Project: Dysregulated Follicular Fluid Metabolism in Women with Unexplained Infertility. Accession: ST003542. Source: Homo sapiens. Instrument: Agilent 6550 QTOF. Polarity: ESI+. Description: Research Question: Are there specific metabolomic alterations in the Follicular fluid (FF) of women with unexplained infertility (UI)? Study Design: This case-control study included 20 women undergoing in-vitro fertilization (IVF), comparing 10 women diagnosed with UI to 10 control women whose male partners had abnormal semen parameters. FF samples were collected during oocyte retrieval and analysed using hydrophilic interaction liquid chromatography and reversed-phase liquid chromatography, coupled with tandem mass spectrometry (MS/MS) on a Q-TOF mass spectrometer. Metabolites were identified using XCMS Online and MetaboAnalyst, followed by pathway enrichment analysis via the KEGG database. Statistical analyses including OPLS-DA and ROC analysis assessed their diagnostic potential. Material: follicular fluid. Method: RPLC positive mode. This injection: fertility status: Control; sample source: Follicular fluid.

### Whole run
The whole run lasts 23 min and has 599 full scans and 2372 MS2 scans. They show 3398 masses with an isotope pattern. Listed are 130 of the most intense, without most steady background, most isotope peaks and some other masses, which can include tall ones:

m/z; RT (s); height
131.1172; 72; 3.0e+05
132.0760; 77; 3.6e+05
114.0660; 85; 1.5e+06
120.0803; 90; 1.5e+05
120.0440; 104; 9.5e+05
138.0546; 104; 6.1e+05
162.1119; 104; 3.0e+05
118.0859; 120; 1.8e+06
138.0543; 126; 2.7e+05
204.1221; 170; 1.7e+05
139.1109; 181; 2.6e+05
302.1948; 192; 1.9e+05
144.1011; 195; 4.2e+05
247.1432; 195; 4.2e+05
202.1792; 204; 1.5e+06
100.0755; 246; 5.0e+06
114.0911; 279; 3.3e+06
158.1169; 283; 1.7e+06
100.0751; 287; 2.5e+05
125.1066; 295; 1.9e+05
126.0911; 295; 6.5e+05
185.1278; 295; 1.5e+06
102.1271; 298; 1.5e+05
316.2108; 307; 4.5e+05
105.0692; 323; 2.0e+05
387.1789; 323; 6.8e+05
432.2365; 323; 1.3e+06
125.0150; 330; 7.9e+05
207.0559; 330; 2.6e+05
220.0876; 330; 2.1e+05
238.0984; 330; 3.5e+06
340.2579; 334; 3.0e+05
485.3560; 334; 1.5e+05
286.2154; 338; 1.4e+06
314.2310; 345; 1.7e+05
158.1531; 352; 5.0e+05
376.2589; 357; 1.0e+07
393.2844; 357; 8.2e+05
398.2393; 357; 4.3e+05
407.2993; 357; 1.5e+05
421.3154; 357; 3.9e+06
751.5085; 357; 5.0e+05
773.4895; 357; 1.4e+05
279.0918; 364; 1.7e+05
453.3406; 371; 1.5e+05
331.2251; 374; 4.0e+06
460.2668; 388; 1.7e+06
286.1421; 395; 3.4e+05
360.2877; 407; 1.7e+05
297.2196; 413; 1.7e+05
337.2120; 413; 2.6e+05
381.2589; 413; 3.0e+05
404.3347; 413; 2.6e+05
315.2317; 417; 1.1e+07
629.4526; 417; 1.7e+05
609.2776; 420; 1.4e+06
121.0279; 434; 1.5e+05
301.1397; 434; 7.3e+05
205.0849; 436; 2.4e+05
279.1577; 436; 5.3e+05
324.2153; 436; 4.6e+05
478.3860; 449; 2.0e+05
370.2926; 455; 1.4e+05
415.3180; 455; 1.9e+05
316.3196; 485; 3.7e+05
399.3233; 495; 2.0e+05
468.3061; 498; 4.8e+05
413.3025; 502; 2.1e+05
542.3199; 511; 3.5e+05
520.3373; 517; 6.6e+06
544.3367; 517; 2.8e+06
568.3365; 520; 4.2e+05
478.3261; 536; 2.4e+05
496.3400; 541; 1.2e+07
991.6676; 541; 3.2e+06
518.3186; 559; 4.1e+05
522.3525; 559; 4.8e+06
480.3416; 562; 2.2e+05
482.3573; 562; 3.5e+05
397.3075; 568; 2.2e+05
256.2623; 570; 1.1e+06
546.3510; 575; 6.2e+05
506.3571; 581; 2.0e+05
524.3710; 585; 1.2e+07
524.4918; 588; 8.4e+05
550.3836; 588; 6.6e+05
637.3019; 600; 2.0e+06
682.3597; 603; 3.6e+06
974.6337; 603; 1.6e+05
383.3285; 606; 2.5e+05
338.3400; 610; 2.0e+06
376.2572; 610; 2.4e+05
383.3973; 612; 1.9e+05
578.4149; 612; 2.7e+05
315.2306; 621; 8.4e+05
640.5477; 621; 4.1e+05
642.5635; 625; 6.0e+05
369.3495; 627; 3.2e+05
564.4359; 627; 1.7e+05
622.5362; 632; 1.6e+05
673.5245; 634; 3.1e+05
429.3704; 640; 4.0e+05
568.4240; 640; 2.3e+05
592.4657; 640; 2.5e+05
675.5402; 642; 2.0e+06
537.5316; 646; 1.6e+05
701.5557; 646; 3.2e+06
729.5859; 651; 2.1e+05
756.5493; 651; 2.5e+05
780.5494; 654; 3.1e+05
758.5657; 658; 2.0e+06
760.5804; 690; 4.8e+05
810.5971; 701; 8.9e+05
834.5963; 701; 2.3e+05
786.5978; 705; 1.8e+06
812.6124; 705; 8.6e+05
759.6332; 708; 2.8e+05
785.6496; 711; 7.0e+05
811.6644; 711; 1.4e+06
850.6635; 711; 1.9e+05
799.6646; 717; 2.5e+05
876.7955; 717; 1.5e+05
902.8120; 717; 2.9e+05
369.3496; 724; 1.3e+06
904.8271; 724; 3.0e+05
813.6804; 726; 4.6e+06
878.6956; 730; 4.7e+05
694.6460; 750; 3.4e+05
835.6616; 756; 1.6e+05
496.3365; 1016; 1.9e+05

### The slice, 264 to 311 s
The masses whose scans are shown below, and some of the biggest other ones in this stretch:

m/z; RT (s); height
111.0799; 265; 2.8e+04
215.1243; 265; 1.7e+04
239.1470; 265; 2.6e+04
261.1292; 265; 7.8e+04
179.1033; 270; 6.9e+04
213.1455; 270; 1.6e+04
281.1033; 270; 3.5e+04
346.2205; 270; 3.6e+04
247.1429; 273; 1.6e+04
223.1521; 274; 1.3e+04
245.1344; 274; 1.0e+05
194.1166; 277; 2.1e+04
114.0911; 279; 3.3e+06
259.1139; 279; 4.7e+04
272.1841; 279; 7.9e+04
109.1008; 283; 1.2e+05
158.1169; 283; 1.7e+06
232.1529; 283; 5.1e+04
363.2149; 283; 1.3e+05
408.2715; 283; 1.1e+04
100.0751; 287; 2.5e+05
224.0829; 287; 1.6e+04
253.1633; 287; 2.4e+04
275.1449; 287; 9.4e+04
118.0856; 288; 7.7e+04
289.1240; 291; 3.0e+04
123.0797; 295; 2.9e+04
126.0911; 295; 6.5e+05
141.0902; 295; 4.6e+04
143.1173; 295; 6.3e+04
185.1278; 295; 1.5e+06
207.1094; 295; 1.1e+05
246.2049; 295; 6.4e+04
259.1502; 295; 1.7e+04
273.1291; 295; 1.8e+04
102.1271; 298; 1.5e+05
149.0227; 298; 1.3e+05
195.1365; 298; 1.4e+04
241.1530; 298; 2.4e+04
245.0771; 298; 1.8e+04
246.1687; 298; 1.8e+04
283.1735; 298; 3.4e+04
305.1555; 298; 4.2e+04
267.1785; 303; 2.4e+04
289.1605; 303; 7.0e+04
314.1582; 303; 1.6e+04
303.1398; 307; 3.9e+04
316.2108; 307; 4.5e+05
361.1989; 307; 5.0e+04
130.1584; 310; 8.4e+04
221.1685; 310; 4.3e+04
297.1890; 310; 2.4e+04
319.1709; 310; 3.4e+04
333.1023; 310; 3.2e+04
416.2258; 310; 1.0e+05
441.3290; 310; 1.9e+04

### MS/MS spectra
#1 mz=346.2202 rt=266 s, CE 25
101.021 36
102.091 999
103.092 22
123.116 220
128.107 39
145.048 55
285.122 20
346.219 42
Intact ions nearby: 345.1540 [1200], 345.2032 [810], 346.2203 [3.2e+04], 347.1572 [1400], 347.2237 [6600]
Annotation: C17H32NO6+; most likely C17H31NO6 as [M+H]+. No structure assigned.
Possible structures for C17H31NO6 [M+H]+ (probability): 0.16 CC1(C)CC(OC(=O)CCC(=O)OCCO)CC(C)(C)N1CCO (in silico); 0.05 CC1(C)CC(OCCOC(=O)CCC(=O)O)CC(C)(C)N1CCO (in silico); 0.79 not listed
Peak assignments: m/z 346.219 C17H32NO6+ precursor; m/z 145.048 C6H9O4+; m/z 123.116 C9H15+; m/z 102.091 C5H12NO+

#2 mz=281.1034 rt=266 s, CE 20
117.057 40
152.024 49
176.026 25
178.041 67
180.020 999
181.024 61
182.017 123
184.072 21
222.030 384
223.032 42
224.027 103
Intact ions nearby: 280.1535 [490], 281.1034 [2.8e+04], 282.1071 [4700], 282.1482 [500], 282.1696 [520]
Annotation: Ion formula C14H18ClN2O2+; adduct and structure open. Class: Carboxylic acids and derivatives.
Peak assignments: m/z 222.030 C11H9ClNO2+ (loss of C3H9N); m/z 180.020 C9H7ClNO+; m/z 178.041 C10H9ClN+; m/z 152.024 C8H7ClN+

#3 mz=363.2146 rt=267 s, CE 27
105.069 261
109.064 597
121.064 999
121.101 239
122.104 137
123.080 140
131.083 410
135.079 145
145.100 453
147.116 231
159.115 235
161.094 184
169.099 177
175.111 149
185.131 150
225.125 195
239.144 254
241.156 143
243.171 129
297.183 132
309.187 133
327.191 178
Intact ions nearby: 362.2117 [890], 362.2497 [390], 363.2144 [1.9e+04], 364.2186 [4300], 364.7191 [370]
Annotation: [M+H]+ of C21H30O5: Hydrocortisone, CC12CCC(=O)C=C1CCC1C2C(O)CC2(C)C1CCC2(O)C(=O)CO, or an isomer much like it. Class: Steroids and steroid derivatives.
Possible structures for C21H30O5 [M+H]+ (probability): 0.38 Hydrocortisone, CC12CCC(=O)C=C1CCC1C2C(O)CC2(C)C1CCC2(O)C(=O)CO; 0.16 CC12CCC(=O)C=C1CCC1C2C(O)CC2(C=O)C(C(O)CO)CCC12; 0.10 CC12CCC(=O)C=C1CCC1(O)C2CCC2(C)C1CCC2(O)C(=O)CO; 0.08 CC12CCC(=O)C=C1CCC1C3CCC(O)(C(=O)CO)C3(C)CCC12O; 0.06 CC12CCC(=O)C=C1CCC1C2CCC2(C)C1C(O)CC2(O)C(=O)CO; 0.22 not listed
Peak assignments: m/z 297.183 C20H25O2+; m/z 241.156 C17H21O+; m/z 185.131 C14H17+; m/z 175.111 C12H15O+; m/z 169.099 C13H13+; m/z 159.115 C12H15+; m/z 147.116 C11H15+; m/z 145.100 C11H13+; m/z 135.079 C9H11O+; m/z 123.080 C8H11O+; m/z 121.101 C9H13+; m/z 121.064 C8H9O+; m/z 109.064 C7H9O+; m/z 105.069 C8H9+

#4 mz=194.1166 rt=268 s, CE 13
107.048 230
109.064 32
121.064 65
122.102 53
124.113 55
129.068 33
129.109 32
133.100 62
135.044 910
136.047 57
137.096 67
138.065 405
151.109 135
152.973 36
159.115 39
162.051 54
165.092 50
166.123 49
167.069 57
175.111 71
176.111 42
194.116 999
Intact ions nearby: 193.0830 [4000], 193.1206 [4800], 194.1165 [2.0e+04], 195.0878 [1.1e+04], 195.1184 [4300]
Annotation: Ion formula C11H16NO2+; adduct and structure open.
Peak assignments: m/z 194.116 C11H16NO2+ precursor; m/z 137.096 C9H13O+ (loss of C2H3NO); m/z 135.044 C8H7O2+ (loss of C3H9N); m/z 133.100 C10H13+ (loss of CH3NO2); m/z 121.064 C8H9O+ (loss of C3H7NO); m/z 107.048 C7H7O+ (loss of C4H9NO)

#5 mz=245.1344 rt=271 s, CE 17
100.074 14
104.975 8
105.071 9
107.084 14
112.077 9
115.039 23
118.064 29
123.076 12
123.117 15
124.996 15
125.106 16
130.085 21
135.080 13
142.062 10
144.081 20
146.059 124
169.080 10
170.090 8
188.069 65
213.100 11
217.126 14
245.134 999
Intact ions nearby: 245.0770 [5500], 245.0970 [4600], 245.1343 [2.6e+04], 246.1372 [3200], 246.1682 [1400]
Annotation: Small ions: 125.106 C7H13N2+, 118.064 C8H8N+.

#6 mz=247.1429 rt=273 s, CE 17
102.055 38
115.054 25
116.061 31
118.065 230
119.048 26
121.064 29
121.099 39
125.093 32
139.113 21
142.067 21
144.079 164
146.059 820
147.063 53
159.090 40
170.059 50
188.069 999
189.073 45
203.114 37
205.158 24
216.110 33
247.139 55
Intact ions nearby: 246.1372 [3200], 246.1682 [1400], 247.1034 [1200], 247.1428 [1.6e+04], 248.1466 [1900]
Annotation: Ion formula C14H19N2O2+; adduct and structure open. Class: Carboxylic acids and derivatives.
Peak assignments: m/z 188.069 C11H10NO2+ (loss of C3H9N); m/z 170.059 C11H8NO+; m/z 146.059 C9H8NO+; m/z 144.079 C10H10N+; m/z 118.065 C8H8N+

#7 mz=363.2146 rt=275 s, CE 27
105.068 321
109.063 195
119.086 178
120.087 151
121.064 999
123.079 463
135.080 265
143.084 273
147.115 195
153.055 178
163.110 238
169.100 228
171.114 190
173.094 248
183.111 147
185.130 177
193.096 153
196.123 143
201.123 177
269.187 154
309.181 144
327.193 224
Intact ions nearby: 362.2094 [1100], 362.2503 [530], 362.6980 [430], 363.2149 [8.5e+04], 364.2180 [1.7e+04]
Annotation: [M+H]+ of C21H30O5: Hydrocortisone, CC12CCC(=O)C=C1CCC1C2C(O)CC2(C)C1CCC2(O)C(=O)CO, or an isomer much like it. Class: Steroids and steroid derivatives.
Possible structures for C21H30O5 [M+H]+ (probability): 0.41 Hydrocortisone, CC12CCC(=O)C=C1CCC1C2C(O)CC2(C)C1CCC2(O)C(=O)CO; 0.14 CC12CCC(=O)C=C1CCC1(O)C2CCC2(C)C1CCC2(O)C(=O)CO; 0.07 CC12CCC(=O)C=C1CCC1C3CCC(O)(C(=O)CO)C3(C)CCC12O; 0.07 18-hydroxycorticosterone, CC12CCC(=O)C=C1CCC1C2C(O)CC2(CO)C(C(=O)CO)CCC12; 0.06 CC1CC(=O)C=C2CCC3C(C(O)CC4(C)C3CCC4(O)C(=O)CO)C21; 0.25 not listed
Peak assignments: m/z 327.193 C21H27O3+ (loss of 2 H2O); m/z 309.181 C21H25O2+ (loss of 3 H2O); m/z 269.187 C19H25O+ (loss of C2H6O4); m/z 196.123 C15H16+•; m/z 185.130 C14H17+; m/z 169.100 C13H13+; m/z 163.110 C11H15O+; m/z 147.115 C11H15+; m/z 143.084 C11H11+; m/z 135.080 C9H11O+; m/z 123.079 C8H11O+; m/z 121.064 C8H9O+; m/z 119.086 C9H11+

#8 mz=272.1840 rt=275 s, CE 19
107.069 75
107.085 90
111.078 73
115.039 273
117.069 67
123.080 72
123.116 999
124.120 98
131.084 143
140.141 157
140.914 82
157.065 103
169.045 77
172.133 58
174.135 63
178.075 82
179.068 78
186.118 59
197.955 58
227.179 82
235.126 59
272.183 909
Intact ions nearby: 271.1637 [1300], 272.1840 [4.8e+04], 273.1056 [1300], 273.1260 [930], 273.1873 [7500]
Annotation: Tentative composition C14H26NO4+.
Peak assignments: m/z 272.183 C14H26NO4+ precursor; m/z 172.133 C9H18NO2+; m/z 131.084 C10H11+; m/z 123.116 C9H15+; m/z 123.080 C8H11O+; m/z 117.069 C9H9+; m/z 115.039 C5H7O3+; m/z 107.085 C8H11+; m/z 107.069 C4H11O3+

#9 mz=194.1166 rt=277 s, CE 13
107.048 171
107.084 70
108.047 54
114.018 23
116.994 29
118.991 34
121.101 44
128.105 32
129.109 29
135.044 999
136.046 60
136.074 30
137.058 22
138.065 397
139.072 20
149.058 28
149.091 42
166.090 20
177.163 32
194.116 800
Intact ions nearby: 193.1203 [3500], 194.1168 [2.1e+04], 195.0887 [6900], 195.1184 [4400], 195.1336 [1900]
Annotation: Ion formula C11H16NO2+; adduct and structure open.
Peak assignments: m/z 194.116 C11H16NO2+ precursor; m/z 135.044 C8H7O2+ (loss of C3H9N); m/z 121.101 C9H13+ (loss of C2H3NO2); m/z 107.048 C7H7O+ (loss of C4H9NO)

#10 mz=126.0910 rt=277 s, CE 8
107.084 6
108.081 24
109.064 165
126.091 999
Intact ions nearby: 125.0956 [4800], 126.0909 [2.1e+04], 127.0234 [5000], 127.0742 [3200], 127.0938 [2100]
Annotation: Ion formula C7H12NO+; adduct and structure open.
Peak assignments: m/z 126.091 C7H12NO+ precursor; m/z 109.064 C7H9O+ (loss of NH3)

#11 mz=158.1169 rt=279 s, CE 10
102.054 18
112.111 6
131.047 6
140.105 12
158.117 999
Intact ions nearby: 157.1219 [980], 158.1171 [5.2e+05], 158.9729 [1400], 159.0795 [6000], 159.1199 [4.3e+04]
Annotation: C8H16NO2+; most likely C8H15NO2 as [M+H]+. No structure assigned.
Peak assignments: m/z 158.117 C8H16NO2+ precursor; m/z 140.105 C8H14NO+ (loss of H2O); m/z 112.111 C7H14N+ (loss of CH2O2); m/z 102.054 C4H8NO2+ (loss of C4H8)

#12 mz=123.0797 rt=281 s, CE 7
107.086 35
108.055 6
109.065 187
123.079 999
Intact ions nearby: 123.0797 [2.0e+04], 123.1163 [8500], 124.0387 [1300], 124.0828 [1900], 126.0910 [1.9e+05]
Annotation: Ion formula C8H11O+; adduct and structure open. May be an in-source fragment.
Peak assignments: m/z 123.079 C8H11O+ precursor; m/z 109.065 C7H9O+ (loss of CH2)

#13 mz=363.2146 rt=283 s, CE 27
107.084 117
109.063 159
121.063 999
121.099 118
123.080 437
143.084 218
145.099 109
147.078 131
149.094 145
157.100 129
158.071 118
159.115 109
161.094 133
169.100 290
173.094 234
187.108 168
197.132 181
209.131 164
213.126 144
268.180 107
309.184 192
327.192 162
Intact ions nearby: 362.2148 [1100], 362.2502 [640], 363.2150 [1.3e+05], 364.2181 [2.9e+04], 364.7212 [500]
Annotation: [M+H]+ of C21H30O5: Hydrocortisone, CC12CCC(=O)C=C1CCC1C2C(O)CC2(C)C1CCC2(O)C(=O)CO, or an isomer much like it. Class: Steroids and steroid derivatives.
Possible structures for C21H30O5 [M+H]+ (probability): 0.40 Hydrocortisone, CC12CCC(=O)C=C1CCC1C2C(O)CC2(C)C1CCC2(O)C(=O)CO; 0.10 CC12CCC(=O)CC1=CCC1C2C(O)CC2(C)C1CC(O)C2C(=O)CO; 0.08 CC12CCC(=O)C=C1CCC1(O)C2CCC2(C)C1CCC2(O)C(=O)CO; 0.08 CC12CCC(=O)C=C1CCC1C3CCC(O)(C(=O)CO)C3(C)CCC12O; 0.07 18-hydroxycorticosterone, CC12CCC(=O)C=C1CCC1C2C(O)CC2(CO)C(C(=O)CO)CCC12; 0.27 not listed
Peak assignments: m/z 327.192 C21H27O3+ (loss of 2 H2O); m/z 309.184 C21H25O2+ (loss of 3 H2O); m/z 268.180 C19H24O+•; m/z 213.126 C15H17O+; m/z 197.132 C15H17+; m/z 173.094 C12H13O+; m/z 169.100 C13H13+; m/z 161.094 C11H13O+; m/z 159.115 C12H15+; m/z 158.071 C11H10O+•; m/z 157.100 C12H13+; m/z 149.094 C10H13O+; m/z 143.084 C11H11+; m/z 123.080 C8H11O+; m/z 121.063 C8H9O+; m/z 107.084 C8H11+

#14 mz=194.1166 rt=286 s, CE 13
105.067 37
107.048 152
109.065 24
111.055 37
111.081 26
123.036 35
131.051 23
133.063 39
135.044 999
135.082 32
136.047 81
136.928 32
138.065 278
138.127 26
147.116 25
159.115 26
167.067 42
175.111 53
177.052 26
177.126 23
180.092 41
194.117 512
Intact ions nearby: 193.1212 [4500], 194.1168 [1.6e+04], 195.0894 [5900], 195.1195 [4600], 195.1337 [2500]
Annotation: Ion formula C11H16NO2+; adduct and structure open.
Peak assignments: m/z 194.117 C11H16NO2+ precursor; m/z 135.044 C8H7O2+ (loss of C3H9N); m/z 107.048 C7H7O+ (loss of C4H9NO)

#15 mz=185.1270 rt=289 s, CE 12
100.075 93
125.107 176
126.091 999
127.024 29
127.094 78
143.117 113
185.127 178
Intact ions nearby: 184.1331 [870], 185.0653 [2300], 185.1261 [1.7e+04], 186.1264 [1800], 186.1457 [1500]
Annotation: Ion formula C9H17N2O2+; adduct and structure open. Class: Pyrrolidines.
Peak assignments: m/z 185.127 C9H17N2O2+ precursor; m/z 143.117 C7H15N2O+ (loss of C2H2O); m/z 126.091 C7H12NO+ (loss of C2H5NO); m/z 125.107 C7H13N2+ (loss of C2H4O2); m/z 100.075 C5H10NO+ (loss of C4H7NO)

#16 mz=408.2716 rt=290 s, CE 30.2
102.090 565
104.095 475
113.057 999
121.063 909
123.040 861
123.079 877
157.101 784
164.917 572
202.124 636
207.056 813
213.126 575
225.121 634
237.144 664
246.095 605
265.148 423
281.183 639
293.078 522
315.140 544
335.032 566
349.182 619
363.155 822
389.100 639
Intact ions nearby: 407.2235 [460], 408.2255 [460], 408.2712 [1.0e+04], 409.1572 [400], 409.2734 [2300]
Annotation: Tentative composition C23H38NO5+. Much of the strong signal is not assigned to this ion.

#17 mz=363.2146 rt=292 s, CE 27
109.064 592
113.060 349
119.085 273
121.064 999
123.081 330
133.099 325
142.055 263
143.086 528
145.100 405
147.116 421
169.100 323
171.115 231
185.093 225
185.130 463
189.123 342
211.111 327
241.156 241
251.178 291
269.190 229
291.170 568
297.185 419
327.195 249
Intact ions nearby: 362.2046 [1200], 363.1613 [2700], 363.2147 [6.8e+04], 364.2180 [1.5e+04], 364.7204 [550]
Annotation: [M+H]+ of C21H30O5: Hydrocortisone, CC12CCC(=O)C=C1CCC1C2C(O)CC2(C)C1CCC2(O)C(=O)CO, or an isomer much like it. Class: Steroids and steroid derivatives.
Possible structures for C21H30O5 [M+H]+ (probability): 0.41 Hydrocortisone, CC12CCC(=O)C=C1CCC1C2C(O)CC2(C)C1CCC2(O)C(=O)CO; 0.11 CC12CCC(=O)C=C1CCC1(O)C2CCC2(C)C1CCC2(O)C(=O)CO; 0.08 18-hydroxycorticosterone, CC12CCC(=O)C=C1CCC1C2C(O)CC2(CO)C(C(=O)CO)CCC12; 0.07 CC12CCC(=O)C=C1CCC1C3CCC(O)(C(=O)CO)C3(C)CCC12O; 0.05 CC12CCC(=O)C=C1CC(O)C1C2CCC2(C)C1CCC2(O)C(=O)CO; 0.28 not listed
Peak assignments: m/z 327.195 C21H27O3+ (loss of 2 H2O); m/z 269.190 C19H25O+ (loss of C2H6O4); m/z 251.178 C19H23+; m/z 185.130 C14H17+; m/z 171.115 C13H15+; m/z 169.100 C13H13+; m/z 147.116 C11H15+; m/z 145.100 C11H13+; m/z 121.064 C8H9O+; m/z 119.085 C9H11+; m/z 109.064 C7H9O+

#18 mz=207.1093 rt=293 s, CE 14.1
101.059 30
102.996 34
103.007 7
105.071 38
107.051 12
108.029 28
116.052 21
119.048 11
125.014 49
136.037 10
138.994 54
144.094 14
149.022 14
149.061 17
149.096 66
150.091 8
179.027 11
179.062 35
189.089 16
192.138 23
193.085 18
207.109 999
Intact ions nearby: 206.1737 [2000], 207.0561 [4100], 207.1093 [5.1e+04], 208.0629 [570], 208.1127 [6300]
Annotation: Ion formula C9H16N2NaO2+; adduct and structure open. Another ion of the same compound would help confirm this.

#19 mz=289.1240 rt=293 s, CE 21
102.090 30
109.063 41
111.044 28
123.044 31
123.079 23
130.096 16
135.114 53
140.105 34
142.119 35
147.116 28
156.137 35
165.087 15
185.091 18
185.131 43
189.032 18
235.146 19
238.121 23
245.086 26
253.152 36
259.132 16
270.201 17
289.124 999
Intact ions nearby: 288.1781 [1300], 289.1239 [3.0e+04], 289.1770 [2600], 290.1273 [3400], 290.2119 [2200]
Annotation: Small ions: 147.116 C11H15+, 130.096 C5H12N3O+, 123.044 C7H7O2+, 111.044 C6H7O2+.

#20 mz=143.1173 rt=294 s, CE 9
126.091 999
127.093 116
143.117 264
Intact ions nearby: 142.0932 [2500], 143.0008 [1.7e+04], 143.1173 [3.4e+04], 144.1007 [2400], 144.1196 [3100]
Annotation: Appears at about the same time as scan 15, whose fragments include this mass, so it may be a piece broken off in the ion source. Going by this scan only: Ion formula C7H15N2O+; adduct and structure open. May be an in-source fragment.
Peak assignments: m/z 143.117 C7H15N2O+ precursor; m/z 126.091 C7H12NO+ (loss of NH3)

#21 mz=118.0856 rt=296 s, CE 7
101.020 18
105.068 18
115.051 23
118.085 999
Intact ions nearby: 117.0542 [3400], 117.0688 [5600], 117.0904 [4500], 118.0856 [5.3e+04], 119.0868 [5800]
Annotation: Ion formula C5H12NO2+; adduct and structure open. May be an in-source fragment.

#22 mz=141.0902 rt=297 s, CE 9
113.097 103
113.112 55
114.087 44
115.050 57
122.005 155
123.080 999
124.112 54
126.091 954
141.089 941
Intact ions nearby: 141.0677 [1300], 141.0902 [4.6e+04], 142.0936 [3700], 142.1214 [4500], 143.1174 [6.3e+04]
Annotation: Ion formula C8H13O2+; adduct and structure open. This scan alone may not settle the call.

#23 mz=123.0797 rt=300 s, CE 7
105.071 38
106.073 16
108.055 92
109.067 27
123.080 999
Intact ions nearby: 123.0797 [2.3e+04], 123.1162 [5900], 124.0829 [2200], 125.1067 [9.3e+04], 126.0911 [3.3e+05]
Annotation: Ion formula C8H11O+; adduct and structure open. This scan alone may not settle the call.
Peak assignments: m/z 123.080 C8H11O+ precursor; m/z 108.055 C7H8O+•

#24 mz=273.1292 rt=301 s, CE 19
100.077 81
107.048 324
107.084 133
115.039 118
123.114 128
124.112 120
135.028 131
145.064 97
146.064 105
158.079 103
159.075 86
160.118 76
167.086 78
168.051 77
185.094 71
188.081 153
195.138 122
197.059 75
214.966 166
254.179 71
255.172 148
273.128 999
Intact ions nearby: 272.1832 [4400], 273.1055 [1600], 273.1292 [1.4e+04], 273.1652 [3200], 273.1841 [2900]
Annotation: Not annotated.

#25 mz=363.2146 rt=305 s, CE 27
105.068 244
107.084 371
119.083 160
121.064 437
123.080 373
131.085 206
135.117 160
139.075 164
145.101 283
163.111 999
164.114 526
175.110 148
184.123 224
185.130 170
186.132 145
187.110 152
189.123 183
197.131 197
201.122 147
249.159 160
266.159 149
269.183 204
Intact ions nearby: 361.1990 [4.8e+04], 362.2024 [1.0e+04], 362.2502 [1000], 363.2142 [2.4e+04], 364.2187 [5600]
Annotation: Likely Hydrocortisone, CC12CCC(=O)C=C1CCC1C2C(O)CC2(C)C1CCC2(O)C(=O)CO or a close isomer (C21H30O5, [M+H]+).
Possible structures for C21H30O5 [M+H]+ (probability): 0.36 Hydrocortisone, CC12CCC(=O)C=C1CCC1C2C(O)CC2(C)C1CCC2(O)C(=O)CO; 0.18 18-hydroxycorticosterone, CC12CCC(=O)C=C1CCC1C2C(O)CC2(CO)C(C(=O)CO)CCC12; 0.06 COC(=O)C1(O)CCC2C3CC=C4CC(=O)CCC4(C)C3C(O)CC21C; 0.04 CC12CCC(=O)C=C1CCC(C1CCC(O)(C(=O)CO)C1(C)C)C2C=O; 0.36 not listed
Peak assignments: m/z 197.131 C15H17+; m/z 187.110 C13H15O+; m/z 184.123 C14H16+•; m/z 175.110 C12H15O+; m/z 163.111 C11H15O+; m/z 145.101 C11H13+; m/z 139.075 C8H11O2+; m/z 135.117 C10H15+; m/z 131.085 C10H11+; m/z 123.080 C8H11O+; m/z 121.064 C8H9O+; m/z 107.084 C8H11+; m/z 105.068 C8H9+

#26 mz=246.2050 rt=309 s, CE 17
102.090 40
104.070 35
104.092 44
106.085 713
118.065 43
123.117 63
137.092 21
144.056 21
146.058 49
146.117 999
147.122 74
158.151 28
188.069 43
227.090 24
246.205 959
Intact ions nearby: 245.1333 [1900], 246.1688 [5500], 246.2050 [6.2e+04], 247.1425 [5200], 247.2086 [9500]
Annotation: C13H28NO3+; most likely C13H27NO3 as [M+H]+. No structure assigned.
Possible structures for C13H27NO3 [M+H]+ (probability): 0.17 CC1(C)CC(O)CC(C)(C)N1CCOCCO (in silico); 0.09 CC(C)(O)CON1C(C)(C)CC(O)CC1(C)C; 0.74 not listed
Peak assignments: m/z 246.205 C13H28NO3+ precursor; m/z 146.117 C7H16NO2+; m/z 106.085 C4H12NO2+

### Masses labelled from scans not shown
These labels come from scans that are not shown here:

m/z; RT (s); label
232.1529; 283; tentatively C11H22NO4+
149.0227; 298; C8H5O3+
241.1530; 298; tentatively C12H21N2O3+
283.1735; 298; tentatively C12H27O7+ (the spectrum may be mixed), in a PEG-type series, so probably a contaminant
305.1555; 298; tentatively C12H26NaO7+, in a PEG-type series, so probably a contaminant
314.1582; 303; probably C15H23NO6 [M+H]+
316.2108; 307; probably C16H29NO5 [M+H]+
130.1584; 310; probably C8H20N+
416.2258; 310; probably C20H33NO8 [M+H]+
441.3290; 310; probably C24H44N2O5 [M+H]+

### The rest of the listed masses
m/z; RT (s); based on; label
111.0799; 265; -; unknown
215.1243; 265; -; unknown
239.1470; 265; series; likely a PEG-type polymer or detergent, in a series 44.026 Da apart in neutral mass
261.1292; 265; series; likely a PEG-type polymer or detergent, in a series 44.026 Da apart in neutral mass
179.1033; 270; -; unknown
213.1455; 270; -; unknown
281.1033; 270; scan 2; C14H18ClN2O2+
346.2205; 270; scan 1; probably C17H31NO6 [M+H]+
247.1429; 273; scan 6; C14H19N2O2+
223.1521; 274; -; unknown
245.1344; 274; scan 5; unknown
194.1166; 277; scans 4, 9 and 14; C11H16NO2+
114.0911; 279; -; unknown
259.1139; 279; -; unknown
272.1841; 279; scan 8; tentatively C14H26NO4+
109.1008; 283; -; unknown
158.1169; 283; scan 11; probably C8H15NO2 [M+H]+
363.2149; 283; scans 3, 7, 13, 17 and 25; Hydrocortisone or an isomer, C21H30O5 [M+H]+
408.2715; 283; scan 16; tentatively C23H38NO5+ (the spectrum may be mixed)
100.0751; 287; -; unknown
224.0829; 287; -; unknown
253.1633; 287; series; likely a PEG-type polymer or detergent, in a series 44.026 Da apart in neutral mass
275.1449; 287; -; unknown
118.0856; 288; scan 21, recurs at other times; probably C5H12NO2+ (perhaps background, or a peak's tail)
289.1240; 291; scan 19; unknown
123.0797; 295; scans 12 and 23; C8H11O+
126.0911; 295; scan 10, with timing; C7H12NO+, probably an in-source fragment of the molecule that gives 185.1278 (C9H17N2O2+)
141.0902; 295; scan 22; probably C8H13O2+
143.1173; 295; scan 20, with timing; C7H15N2O+, probably an in-source fragment of the molecule that gives 185.1278 (C9H17N2O2+)
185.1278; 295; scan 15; C9H17N2O2+
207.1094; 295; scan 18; probably C9H16N2NaO2+
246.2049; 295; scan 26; probably C13H27NO3 [M+H]+
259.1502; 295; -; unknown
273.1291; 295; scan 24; unknown
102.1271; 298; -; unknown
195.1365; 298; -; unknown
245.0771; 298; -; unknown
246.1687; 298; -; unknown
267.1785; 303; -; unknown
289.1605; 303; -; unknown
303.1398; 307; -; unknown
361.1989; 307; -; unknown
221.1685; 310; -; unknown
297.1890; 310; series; likely a PEG-type polymer or detergent, in a series 44.026 Da apart in neutral mass
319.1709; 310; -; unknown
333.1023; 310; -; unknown